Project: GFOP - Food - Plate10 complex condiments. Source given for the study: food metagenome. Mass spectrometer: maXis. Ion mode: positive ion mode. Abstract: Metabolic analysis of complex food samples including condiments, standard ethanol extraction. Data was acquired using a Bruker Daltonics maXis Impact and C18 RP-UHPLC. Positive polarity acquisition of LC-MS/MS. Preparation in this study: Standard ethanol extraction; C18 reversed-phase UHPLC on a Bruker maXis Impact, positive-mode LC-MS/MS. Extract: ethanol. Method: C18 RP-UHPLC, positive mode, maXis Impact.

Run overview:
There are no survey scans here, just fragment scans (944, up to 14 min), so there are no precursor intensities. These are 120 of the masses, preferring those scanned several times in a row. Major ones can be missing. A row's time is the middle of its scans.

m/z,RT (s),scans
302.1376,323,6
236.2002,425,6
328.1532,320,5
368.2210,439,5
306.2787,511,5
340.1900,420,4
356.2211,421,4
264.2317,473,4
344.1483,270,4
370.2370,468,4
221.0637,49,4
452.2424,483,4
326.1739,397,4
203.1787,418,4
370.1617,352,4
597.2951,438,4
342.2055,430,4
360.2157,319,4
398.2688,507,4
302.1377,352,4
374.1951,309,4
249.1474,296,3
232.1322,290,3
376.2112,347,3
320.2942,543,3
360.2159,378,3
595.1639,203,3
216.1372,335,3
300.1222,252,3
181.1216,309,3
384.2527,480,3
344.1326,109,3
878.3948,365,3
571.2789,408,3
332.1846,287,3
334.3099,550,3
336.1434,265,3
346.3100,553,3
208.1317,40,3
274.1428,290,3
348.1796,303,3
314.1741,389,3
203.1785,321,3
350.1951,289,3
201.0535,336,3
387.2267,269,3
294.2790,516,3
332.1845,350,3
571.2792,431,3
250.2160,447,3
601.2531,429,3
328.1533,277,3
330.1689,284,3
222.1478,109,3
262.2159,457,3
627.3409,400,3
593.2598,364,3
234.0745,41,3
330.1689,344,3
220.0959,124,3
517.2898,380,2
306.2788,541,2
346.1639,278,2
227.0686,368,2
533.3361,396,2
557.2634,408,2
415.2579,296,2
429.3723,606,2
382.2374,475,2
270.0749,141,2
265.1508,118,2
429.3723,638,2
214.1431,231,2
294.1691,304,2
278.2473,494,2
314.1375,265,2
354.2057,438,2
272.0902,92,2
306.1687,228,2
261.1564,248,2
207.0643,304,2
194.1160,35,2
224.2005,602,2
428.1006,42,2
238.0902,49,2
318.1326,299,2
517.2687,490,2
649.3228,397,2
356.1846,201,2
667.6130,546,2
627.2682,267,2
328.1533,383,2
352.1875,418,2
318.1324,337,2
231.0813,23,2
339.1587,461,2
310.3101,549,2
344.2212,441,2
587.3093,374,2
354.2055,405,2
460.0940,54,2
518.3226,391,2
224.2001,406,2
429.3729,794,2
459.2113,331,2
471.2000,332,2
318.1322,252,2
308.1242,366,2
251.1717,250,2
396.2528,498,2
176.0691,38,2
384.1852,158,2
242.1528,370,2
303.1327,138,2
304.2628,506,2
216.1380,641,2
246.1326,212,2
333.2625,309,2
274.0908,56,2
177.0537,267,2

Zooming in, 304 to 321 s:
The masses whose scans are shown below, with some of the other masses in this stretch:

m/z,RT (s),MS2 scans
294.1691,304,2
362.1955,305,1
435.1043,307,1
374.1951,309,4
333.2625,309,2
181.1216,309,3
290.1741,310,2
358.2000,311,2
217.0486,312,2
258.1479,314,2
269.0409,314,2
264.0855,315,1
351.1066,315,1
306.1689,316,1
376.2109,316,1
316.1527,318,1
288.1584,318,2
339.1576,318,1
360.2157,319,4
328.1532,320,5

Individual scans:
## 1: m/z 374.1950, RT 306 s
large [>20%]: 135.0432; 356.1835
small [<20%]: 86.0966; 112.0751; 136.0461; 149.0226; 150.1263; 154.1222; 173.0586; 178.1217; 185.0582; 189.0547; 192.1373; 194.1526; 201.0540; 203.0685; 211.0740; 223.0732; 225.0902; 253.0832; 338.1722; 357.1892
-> Tentatively O=C(C=CC=CCCC(O)C(O)c1ccc2c(c1)OCO2)N1CCCCC1 (C21H27NO5, [M+H]+). Confidence 0.54.
Structure candidates for C21H27NO5 [M+H]+, most likely first:
O=C(C=CC=CCCC(O)C(O)c1ccc2c(c1)OCO2)N1CCCCC1 54%
none of these 46%
Annotated peaks:
m/z 86.0966 C5H12N+
m/z 112.0751 C6H10NO+
m/z 149.0226 C8H5O3+
m/z 150.1263 C10H16N+
m/z 154.1222 C9H16NO+
m/z 173.0586 C11H9O2+
m/z 178.1217 C11H16NO+ (loss of C10H12O4)
m/z 185.0582 C12H9O2+ (loss of C9H19NO3)
m/z 189.0547 C11H9O3+ (loss of C10H19NO2)
m/z 192.1373 C12H18NO+ (loss of C9H10O4)
m/z 194.1526 C12H20NO+ (loss of C9H8O4)
m/z 201.0540 C12H9O3+ (loss of C9H19NO2)
m/z 203.0685 C12H11O3+ (loss of C9H17NO2)
m/z 211.0740 C14H11O2+ (loss of C7H17NO3)
m/z 225.0902 C15H13O2+ (loss of C6H15NO3)
m/z 356.1835 C21H26NO4+ (loss of H2O)

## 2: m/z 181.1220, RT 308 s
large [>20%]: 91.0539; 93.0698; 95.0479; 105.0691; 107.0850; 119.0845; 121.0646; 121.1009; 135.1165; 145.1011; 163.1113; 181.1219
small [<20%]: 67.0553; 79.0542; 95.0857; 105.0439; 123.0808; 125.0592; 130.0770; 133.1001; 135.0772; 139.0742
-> Formula C11H16O2, ion [M+H]+. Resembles Dihydroactinidiolide (CC1(C)CCCC2(C)OC(=O)C=C12) but not peak for peak; possibly an isomer.
Annotated peaks:
m/z 79.0542 C6H7+ (loss of C5H10O2)
m/z 91.0539 C7H7+ (loss of C4H10O2)
m/z 93.0698 C7H9+ (loss of C4H8O2)
m/z 95.0479 C6H7O+ (loss of C5H10O)
m/z 95.0857 C7H11+ (loss of C4H6O2)
m/z 105.0691 C8H9+ (loss of C3H8O2)
m/z 107.0850 C8H11+ (loss of C3H6O2)
m/z 119.0845 C9H11+ (loss of C2H6O2)
m/z 121.0646 C8H9O+ (loss of C3H8O)
m/z 121.1009 C9H13+ (loss of C2H4O2)
m/z 123.0808 C8H11O+ (loss of C3H6O)
m/z 125.0592 C7H9O2+ (loss of C4H8)
m/z 130.0770 C10H10+•
m/z 135.1165 C10H15+ (loss of CH2O2)
m/z 139.0742 C8H11O2+ (loss of C3H6)
m/z 145.1011 C11H13+ (loss of 2 H2O)
m/z 163.1113 C11H15O+ (loss of H2O)
m/z 181.1219 C11H17O2+ (precursor)

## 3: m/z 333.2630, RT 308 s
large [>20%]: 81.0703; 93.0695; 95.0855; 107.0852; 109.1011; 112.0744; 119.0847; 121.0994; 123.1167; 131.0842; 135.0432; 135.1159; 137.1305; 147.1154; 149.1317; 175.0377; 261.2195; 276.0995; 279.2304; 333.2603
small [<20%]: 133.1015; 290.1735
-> C18H37O5+; most likely C18H36O5 as [M+H]+. No structure assigned. Confidence 0.93.
Annotated peaks:
m/z 81.0703 C6H9+
m/z 93.0695 C7H9+
m/z 95.0855 C7H11+
m/z 107.0852 C8H11+
m/z 109.1011 C8H13+
m/z 119.0847 C9H11+
m/z 123.1167 C9H15+
m/z 131.0842 C10H11+
m/z 133.1015 C10H13+
m/z 135.1159 C10H15+
m/z 147.1154 C11H15+
m/z 149.1317 C11H17+
m/z 261.2195 C18H29O+
m/z 279.2304 C18H31O2+ (loss of 3 H2O)
m/z 333.2603 C18H37O5+ (precursor)

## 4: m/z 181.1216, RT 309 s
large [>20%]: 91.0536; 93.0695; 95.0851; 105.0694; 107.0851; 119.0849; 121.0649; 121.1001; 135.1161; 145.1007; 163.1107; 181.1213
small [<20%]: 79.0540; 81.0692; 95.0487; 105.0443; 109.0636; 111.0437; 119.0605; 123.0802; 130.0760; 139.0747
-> C11H16O2, [M+H]+: Dihydroactinidiolide or an isomer (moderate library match). CC1(C)CCCC2(C)OC(=O)C=C12.
Annotated peaks:
m/z 79.0540 C6H7+ (loss of C5H10O2)
m/z 81.0692 C6H9+ (loss of C5H8O2)
m/z 91.0536 C7H7+ (loss of C4H10O2)
m/z 93.0695 C7H9+ (loss of C4H8O2)
m/z 95.0487 C6H7O+ (loss of C5H10O)
m/z 95.0851 C7H11+ (loss of C4H6O2)
m/z 105.0694 C8H9+ (loss of C3H8O2)
m/z 107.0851 C8H11+ (loss of C3H6O2)
m/z 109.0636 C7H9O+ (loss of C4H8O)
m/z 111.0437 C6H7O2+ (loss of C5H10)
m/z 119.0849 C9H11+ (loss of C2H6O2)
m/z 121.0649 C8H9O+ (loss of C3H8O)
m/z 121.1001 C9H13+ (loss of C2H4O2)
m/z 123.0802 C8H11O+ (loss of C3H6O)
m/z 135.1161 C10H15+ (loss of CH2O2)
m/z 139.0747 C8H11O2+ (loss of C3H6)
m/z 145.1007 C11H13+ (loss of 2 H2O)
m/z 163.1107 C11H15O+ (loss of H2O)
m/z 181.1213 C11H17O2+ (precursor)

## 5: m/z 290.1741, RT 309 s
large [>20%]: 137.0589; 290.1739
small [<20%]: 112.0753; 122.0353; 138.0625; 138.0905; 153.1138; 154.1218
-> The ion is C17H24NO3+. Confidence 0.99. Likely class: Phenols.
Annotated peaks:
m/z 137.0589 C8H9O2+ (loss of C9H15NO)
m/z 138.0905 C8H12NO+ (loss of C9H12O2)
m/z 154.1218 C9H16NO+ (loss of C8H8O2)
m/z 290.1739 C17H24NO3+ (precursor)

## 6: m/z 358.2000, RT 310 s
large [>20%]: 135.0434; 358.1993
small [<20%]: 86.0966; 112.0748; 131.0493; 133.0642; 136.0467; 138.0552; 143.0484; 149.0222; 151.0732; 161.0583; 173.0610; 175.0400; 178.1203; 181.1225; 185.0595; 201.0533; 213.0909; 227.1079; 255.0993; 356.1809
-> The ion is C21H28NO4+. Confidence 1.00.
Annotated peaks:
m/z 86.0966 C5H12N+
m/z 112.0748 C6H10NO+
m/z 131.0493 C9H7O+
m/z 133.0642 C9H9O+
m/z 149.0222 C8H5O3+
m/z 185.0595 C12H9O2+ (loss of C9H19NO2)
m/z 201.0533 C12H9O3+ (loss of C9H19NO)
m/z 213.0909 C14H13O2+ (loss of C7H15NO2)
m/z 358.1993 C21H28NO4+ (precursor)

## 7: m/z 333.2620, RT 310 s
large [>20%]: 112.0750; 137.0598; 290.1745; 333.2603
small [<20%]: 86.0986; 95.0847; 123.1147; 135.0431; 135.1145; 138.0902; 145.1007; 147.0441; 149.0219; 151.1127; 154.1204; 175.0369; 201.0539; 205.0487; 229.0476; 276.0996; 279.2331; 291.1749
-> The ion is C18H37O5+. A better scan would help confirm this.

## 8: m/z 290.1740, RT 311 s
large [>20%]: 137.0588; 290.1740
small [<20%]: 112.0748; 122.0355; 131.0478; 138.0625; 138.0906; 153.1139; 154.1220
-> The ion is C17H24NO3+. Confidence 0.99. Likely class: Phenols.
Annotated peaks:
m/z 137.0588 C8H9O2+ (loss of C9H15NO)
m/z 138.0906 C8H12NO+ (loss of C9H12O2)
m/z 154.1220 C9H16NO+ (loss of C8H8O2)
m/z 290.1740 C17H24NO3+ (precursor)

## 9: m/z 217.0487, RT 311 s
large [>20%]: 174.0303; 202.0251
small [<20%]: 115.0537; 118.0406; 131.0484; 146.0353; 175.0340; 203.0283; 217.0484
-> Putatively Bergapten (C12H8O4, [M+H]+): COc1c2ccoc2cc2oc(=O)ccc12 Alternative with the same formula: Isobergaptene (COc1cc2occc2c2oc(=O)ccc12). Belongs to Phenylpropanoids and polyketides > Coumarins and derivatives.
Annotated peaks:
m/z 115.0537 C9H7+ (loss of C3H2O4)
m/z 131.0484 C9H7O+ (loss of C3H2O3)
m/z 174.0303 C10H6O3+•
m/z 202.0251 C11H6O4+•
m/z 217.0484 C12H9O4+ (precursor)

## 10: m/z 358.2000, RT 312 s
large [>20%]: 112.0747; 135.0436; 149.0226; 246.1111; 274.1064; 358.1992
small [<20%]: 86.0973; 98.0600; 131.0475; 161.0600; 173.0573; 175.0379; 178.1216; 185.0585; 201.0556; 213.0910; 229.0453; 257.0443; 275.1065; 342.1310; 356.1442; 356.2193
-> The ion is C21H28NO4+. Confidence 0.93.
Annotated peaks:
m/z 98.0600 C5H8NO+
m/z 112.0747 C6H10NO+
m/z 149.0226 C8H5O3+
m/z 161.0600 C10H9O2+ (loss of C11H19NO2)
m/z 175.0379 C10H7O3+ (loss of C11H21NO)
m/z 178.1216 C11H16NO+ (loss of C10H12O3)
m/z 185.0585 C12H9O2+ (loss of C9H19NO2)
m/z 213.0910 C14H13O2+ (loss of C7H15NO2)
m/z 246.1111 C14H16NO3+ (loss of C7H12O)
m/z 274.1064 C15H16NO4+ (loss of C6H12)
m/z 358.1992 C21H28NO4+ (precursor)

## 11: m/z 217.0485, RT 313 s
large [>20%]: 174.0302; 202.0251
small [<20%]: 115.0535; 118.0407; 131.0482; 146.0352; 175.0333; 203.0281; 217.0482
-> [M+H]+ of Bergapten (C12H8O4); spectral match. COc1c2ccoc2cc2oc(=O)ccc12 Ambiguous: Isobergaptene (COc1cc2occc2c2oc(=O)ccc12) fits too.
Annotated peaks:
m/z 115.0535 C9H7+ (loss of C3H2O4)
m/z 131.0482 C9H7O+ (loss of C3H2O3)
m/z 174.0302 C10H6O3+•
m/z 202.0251 C11H6O4+•
m/z 217.0482 C12H9O4+ (precursor)

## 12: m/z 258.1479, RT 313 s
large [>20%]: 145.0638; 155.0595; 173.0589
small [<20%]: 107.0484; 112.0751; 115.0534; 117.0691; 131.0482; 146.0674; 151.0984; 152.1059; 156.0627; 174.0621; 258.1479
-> The ion is C16H20NO2+. Confidence 1.00.
Annotated peaks:
m/z 107.0484 C7H7O+ (loss of C9H13NO)
m/z 117.0691 C9H9+ (loss of C7H11NO2)
m/z 131.0482 C9H7O+ (loss of C7H13NO)
m/z 145.0638 C10H9O+ (loss of C6H11NO)
m/z 152.1059 C9H14NO+ (loss of C7H6O)
m/z 173.0589 C11H9O2+ (loss of C5H11N)
m/z 258.1479 C16H20NO2+ (precursor)

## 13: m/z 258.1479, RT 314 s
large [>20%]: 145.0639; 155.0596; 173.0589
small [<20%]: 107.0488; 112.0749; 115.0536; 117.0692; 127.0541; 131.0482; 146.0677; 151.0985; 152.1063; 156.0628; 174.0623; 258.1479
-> The ion is C16H20NO2+. Confidence 1.00.
Annotated peaks:
m/z 107.0488 C7H7O+ (loss of C9H13NO)
m/z 115.0536 C9H7+ (loss of C7H13NO2)
m/z 117.0692 C9H9+ (loss of C7H11NO2)
m/z 131.0482 C9H7O+ (loss of C7H13NO)
m/z 145.0639 C10H9O+ (loss of C6H11NO)
m/z 152.1063 C9H14NO+ (loss of C7H6O)
m/z 173.0589 C11H9O2+ (loss of C5H11N)
m/z 258.1479 C16H20NO2+ (precursor)

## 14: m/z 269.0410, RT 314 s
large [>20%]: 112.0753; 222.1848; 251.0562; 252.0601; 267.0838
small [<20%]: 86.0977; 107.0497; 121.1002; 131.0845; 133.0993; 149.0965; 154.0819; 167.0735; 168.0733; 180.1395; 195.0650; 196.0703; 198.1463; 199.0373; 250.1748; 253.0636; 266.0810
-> No annotation.

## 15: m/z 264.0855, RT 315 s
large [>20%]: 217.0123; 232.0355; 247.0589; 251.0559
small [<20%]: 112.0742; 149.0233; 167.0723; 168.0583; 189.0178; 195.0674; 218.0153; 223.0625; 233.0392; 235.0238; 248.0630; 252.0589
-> Tentatively Isopimpinellin, COc1c2ccoc2c(OC)c2oc(=O)ccc12 (C13H10O5, [M+NH4]+). Much of the strong signal is not assigned to this ion.

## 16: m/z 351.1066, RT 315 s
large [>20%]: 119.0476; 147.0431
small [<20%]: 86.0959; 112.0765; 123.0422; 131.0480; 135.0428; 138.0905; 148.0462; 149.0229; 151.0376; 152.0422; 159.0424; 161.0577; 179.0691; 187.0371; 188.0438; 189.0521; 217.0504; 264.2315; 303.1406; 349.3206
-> C17H19O8+; most likely C17H18O8 as [M+H]+. No structure assigned. Confidence 0.81. Likely class: Cinnamic acids and derivatives.
Annotated peaks:
m/z 119.0476 C8H7O+
m/z 147.0431 C9H7O2+
m/z 151.0376 C8H7O3+
m/z 179.0691 C10H11O3+ (loss of C7H8O5)

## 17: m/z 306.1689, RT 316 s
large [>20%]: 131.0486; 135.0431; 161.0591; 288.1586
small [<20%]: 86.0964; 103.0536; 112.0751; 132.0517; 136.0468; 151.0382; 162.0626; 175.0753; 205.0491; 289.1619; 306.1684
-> C17H24NO4+; most likely C17H23NO4 as [M+H]+. No structure assigned. Confidence 0.99. Likely class: Benzodioxoles.
Annotated peaks:
m/z 86.0964 C5H12N+
m/z 103.0536 C8H7+
m/z 112.0751 C6H10NO+ (loss of C11H14O3)
m/z 131.0486 C9H7O+ (loss of C8H17NO3)
m/z 161.0591 C10H9O2+ (loss of C7H15NO2)
m/z 288.1586 C17H22NO3+ (loss of H2O)
m/z 306.1684 C17H24NO4+ (precursor)

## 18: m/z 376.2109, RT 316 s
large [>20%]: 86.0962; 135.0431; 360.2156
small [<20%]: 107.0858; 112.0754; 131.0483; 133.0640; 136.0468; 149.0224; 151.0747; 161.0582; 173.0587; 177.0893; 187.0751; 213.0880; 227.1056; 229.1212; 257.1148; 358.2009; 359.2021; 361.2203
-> C21H30NO5+; most likely C21H29NO5 as [M+H]+. No structure assigned. Confidence 0.94. Likely class: Benzodioxoles.
Structure candidates for C21H29NO5 [M+H]+, most likely first:
O=C(C=CCCCCC(O)C(O)c1ccc2c(c1)OCO2)N1CCCCC1 45%
none of these 55%
Annotated peaks:
m/z 86.0962 C5H12N+
m/z 112.0754 C6H10NO+
m/z 151.0747 C9H11O2+
m/z 229.1212 C15H17O2+ (loss of C6H13NO3)
m/z 257.1148 C16H17O3+ (loss of C5H13NO2)
m/z 358.2009 C21H28NO4+ (loss of H2O)

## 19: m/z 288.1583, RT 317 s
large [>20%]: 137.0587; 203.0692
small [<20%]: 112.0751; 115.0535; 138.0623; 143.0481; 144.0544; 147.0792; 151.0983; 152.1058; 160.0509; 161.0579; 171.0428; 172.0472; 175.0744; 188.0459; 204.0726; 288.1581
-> The ion is C17H22NO3+. Confidence 1.00. Likely class: Phenols.
Annotated peaks:
m/z 115.0535 C9H7+ (loss of C8H15NO3)
m/z 137.0587 C8H9O2+ (loss of C9H13NO)
m/z 143.0481 C10H7O+ (loss of C7H15NO2)
m/z 152.1058 C9H14NO+ (loss of C8H8O2)
m/z 171.0428 C11H7O2+ (loss of C6H15NO)
m/z 175.0744 C11H11O2+ (loss of C6H11NO)
m/z 203.0692 C12H11O3+ (loss of C5H11N)
m/z 288.1581 C17H22NO3+ (precursor)

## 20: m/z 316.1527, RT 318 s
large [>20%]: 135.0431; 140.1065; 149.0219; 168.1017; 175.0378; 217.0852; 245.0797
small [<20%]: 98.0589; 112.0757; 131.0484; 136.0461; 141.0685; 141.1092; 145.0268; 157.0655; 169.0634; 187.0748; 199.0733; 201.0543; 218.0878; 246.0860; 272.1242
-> Tentative composition C18H22NO4+. Confidence 0.81.
Annotated peaks:
m/z 98.0589 C5H8NO+
m/z 112.0757 C6H10NO+
m/z 131.0484 C9H7O+ (loss of C9H15NO3)
m/z 140.1065 C8H14NO+ (loss of C10H8O3)
m/z 141.0685 C11H9+ (loss of C7H13NO4)
m/z 145.0268 C9H5O2+ (loss of C9H17NO2)
m/z 149.0219 C8H5O3+ (loss of C10H17NO)
m/z 168.1017 C9H14NO2+ (loss of C9H8O2)
m/z 169.0634 C12H9O+ (loss of C6H13NO3)
m/z 175.0378 C10H7O3+ (loss of C8H15NO)
m/z 187.0748 C12H11O2+ (loss of C6H11NO2)
m/z 201.0543 C12H9O3+ (loss of C6H13NO)
m/z 217.0852 C13H13O3+ (loss of C5H9NO)
m/z 245.0797 C14H13O4+ (loss of C4H9N)

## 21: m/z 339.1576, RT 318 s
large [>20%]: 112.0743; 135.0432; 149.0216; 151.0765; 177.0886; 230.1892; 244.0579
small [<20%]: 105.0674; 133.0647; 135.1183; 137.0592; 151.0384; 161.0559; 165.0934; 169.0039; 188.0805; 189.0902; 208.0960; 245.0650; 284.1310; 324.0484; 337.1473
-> Tentative composition C21H23O4+. Much of the strong signal is not assigned to this ion.

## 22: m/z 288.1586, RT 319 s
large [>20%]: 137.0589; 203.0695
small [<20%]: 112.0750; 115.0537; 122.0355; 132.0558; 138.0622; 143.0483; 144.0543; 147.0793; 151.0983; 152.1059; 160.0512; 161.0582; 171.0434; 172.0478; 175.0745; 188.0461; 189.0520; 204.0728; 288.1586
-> The ion is C17H22NO3+. Confidence 1.00. Likely class: Phenols.
Annotated peaks:
m/z 115.0537 C9H7+ (loss of C8H15NO3)
m/z 137.0589 C8H9O2+ (loss of C9H13NO)
m/z 143.0483 C10H7O+ (loss of C7H15NO2)
m/z 152.1059 C9H14NO+ (loss of C8H8O2)
m/z 160.0512 C10H8O2+•
m/z 161.0582 C10H9O2+ (loss of C7H13NO)
m/z 171.0434 C11H7O2+ (loss of C6H15NO)
m/z 175.0745 C11H11O2+ (loss of C6H11NO)
m/z 188.0461 C11H8O3+•
m/z 203.0695 C12H11O3+ (loss of C5H11N)
m/z 288.1586 C17H22NO3+ (precursor)

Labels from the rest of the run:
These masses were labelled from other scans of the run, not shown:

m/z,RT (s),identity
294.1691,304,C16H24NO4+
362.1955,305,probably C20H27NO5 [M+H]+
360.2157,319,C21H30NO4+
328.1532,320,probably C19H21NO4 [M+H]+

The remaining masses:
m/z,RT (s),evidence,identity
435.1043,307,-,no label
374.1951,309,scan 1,"tentatively O=C(C=CC=CCCC(O)C(O)c1ccc2c(c1)OCO2)N1CCCCC1, C21H27NO5 [M+H]+"
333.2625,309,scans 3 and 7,probably C18H36O5 [M+H]+
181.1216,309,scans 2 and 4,"tentatively Dihydroactinidiolide or an isomer, C11H16O2 [M+H]+"
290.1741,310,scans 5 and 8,C17H24NO3+
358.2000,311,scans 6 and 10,C21H28NO4+
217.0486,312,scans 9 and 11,"putatively Bergapten or an isomer, C12H8O4 [M+H]+"
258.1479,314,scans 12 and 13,C16H20NO2+
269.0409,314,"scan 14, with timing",probably [M+Na]+ of the molecule that gives 264.0855 (tentatively Isopimpinellin)
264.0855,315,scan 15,"tentatively Isopimpinellin, C13H10O5 [M+NH4]+ (the spectrum may be mixed)"
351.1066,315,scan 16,probably C17H18O8 [M+H]+
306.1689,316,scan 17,probably C17H23NO4 [M+H]+
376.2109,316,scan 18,probably C21H29NO5 [M+H]+
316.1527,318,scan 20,tentatively C18H22NO4+
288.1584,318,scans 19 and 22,C17H22NO3+
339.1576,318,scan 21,tentatively C21H23O4+ (the spectrum may be mixed)

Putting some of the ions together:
- At 315 s, 2 masses probably come from one molecule, tentatively Isopimpinellin (C13H10O5): 264.0855 [M+NH4]+ and 269.0409 [M+Na]+.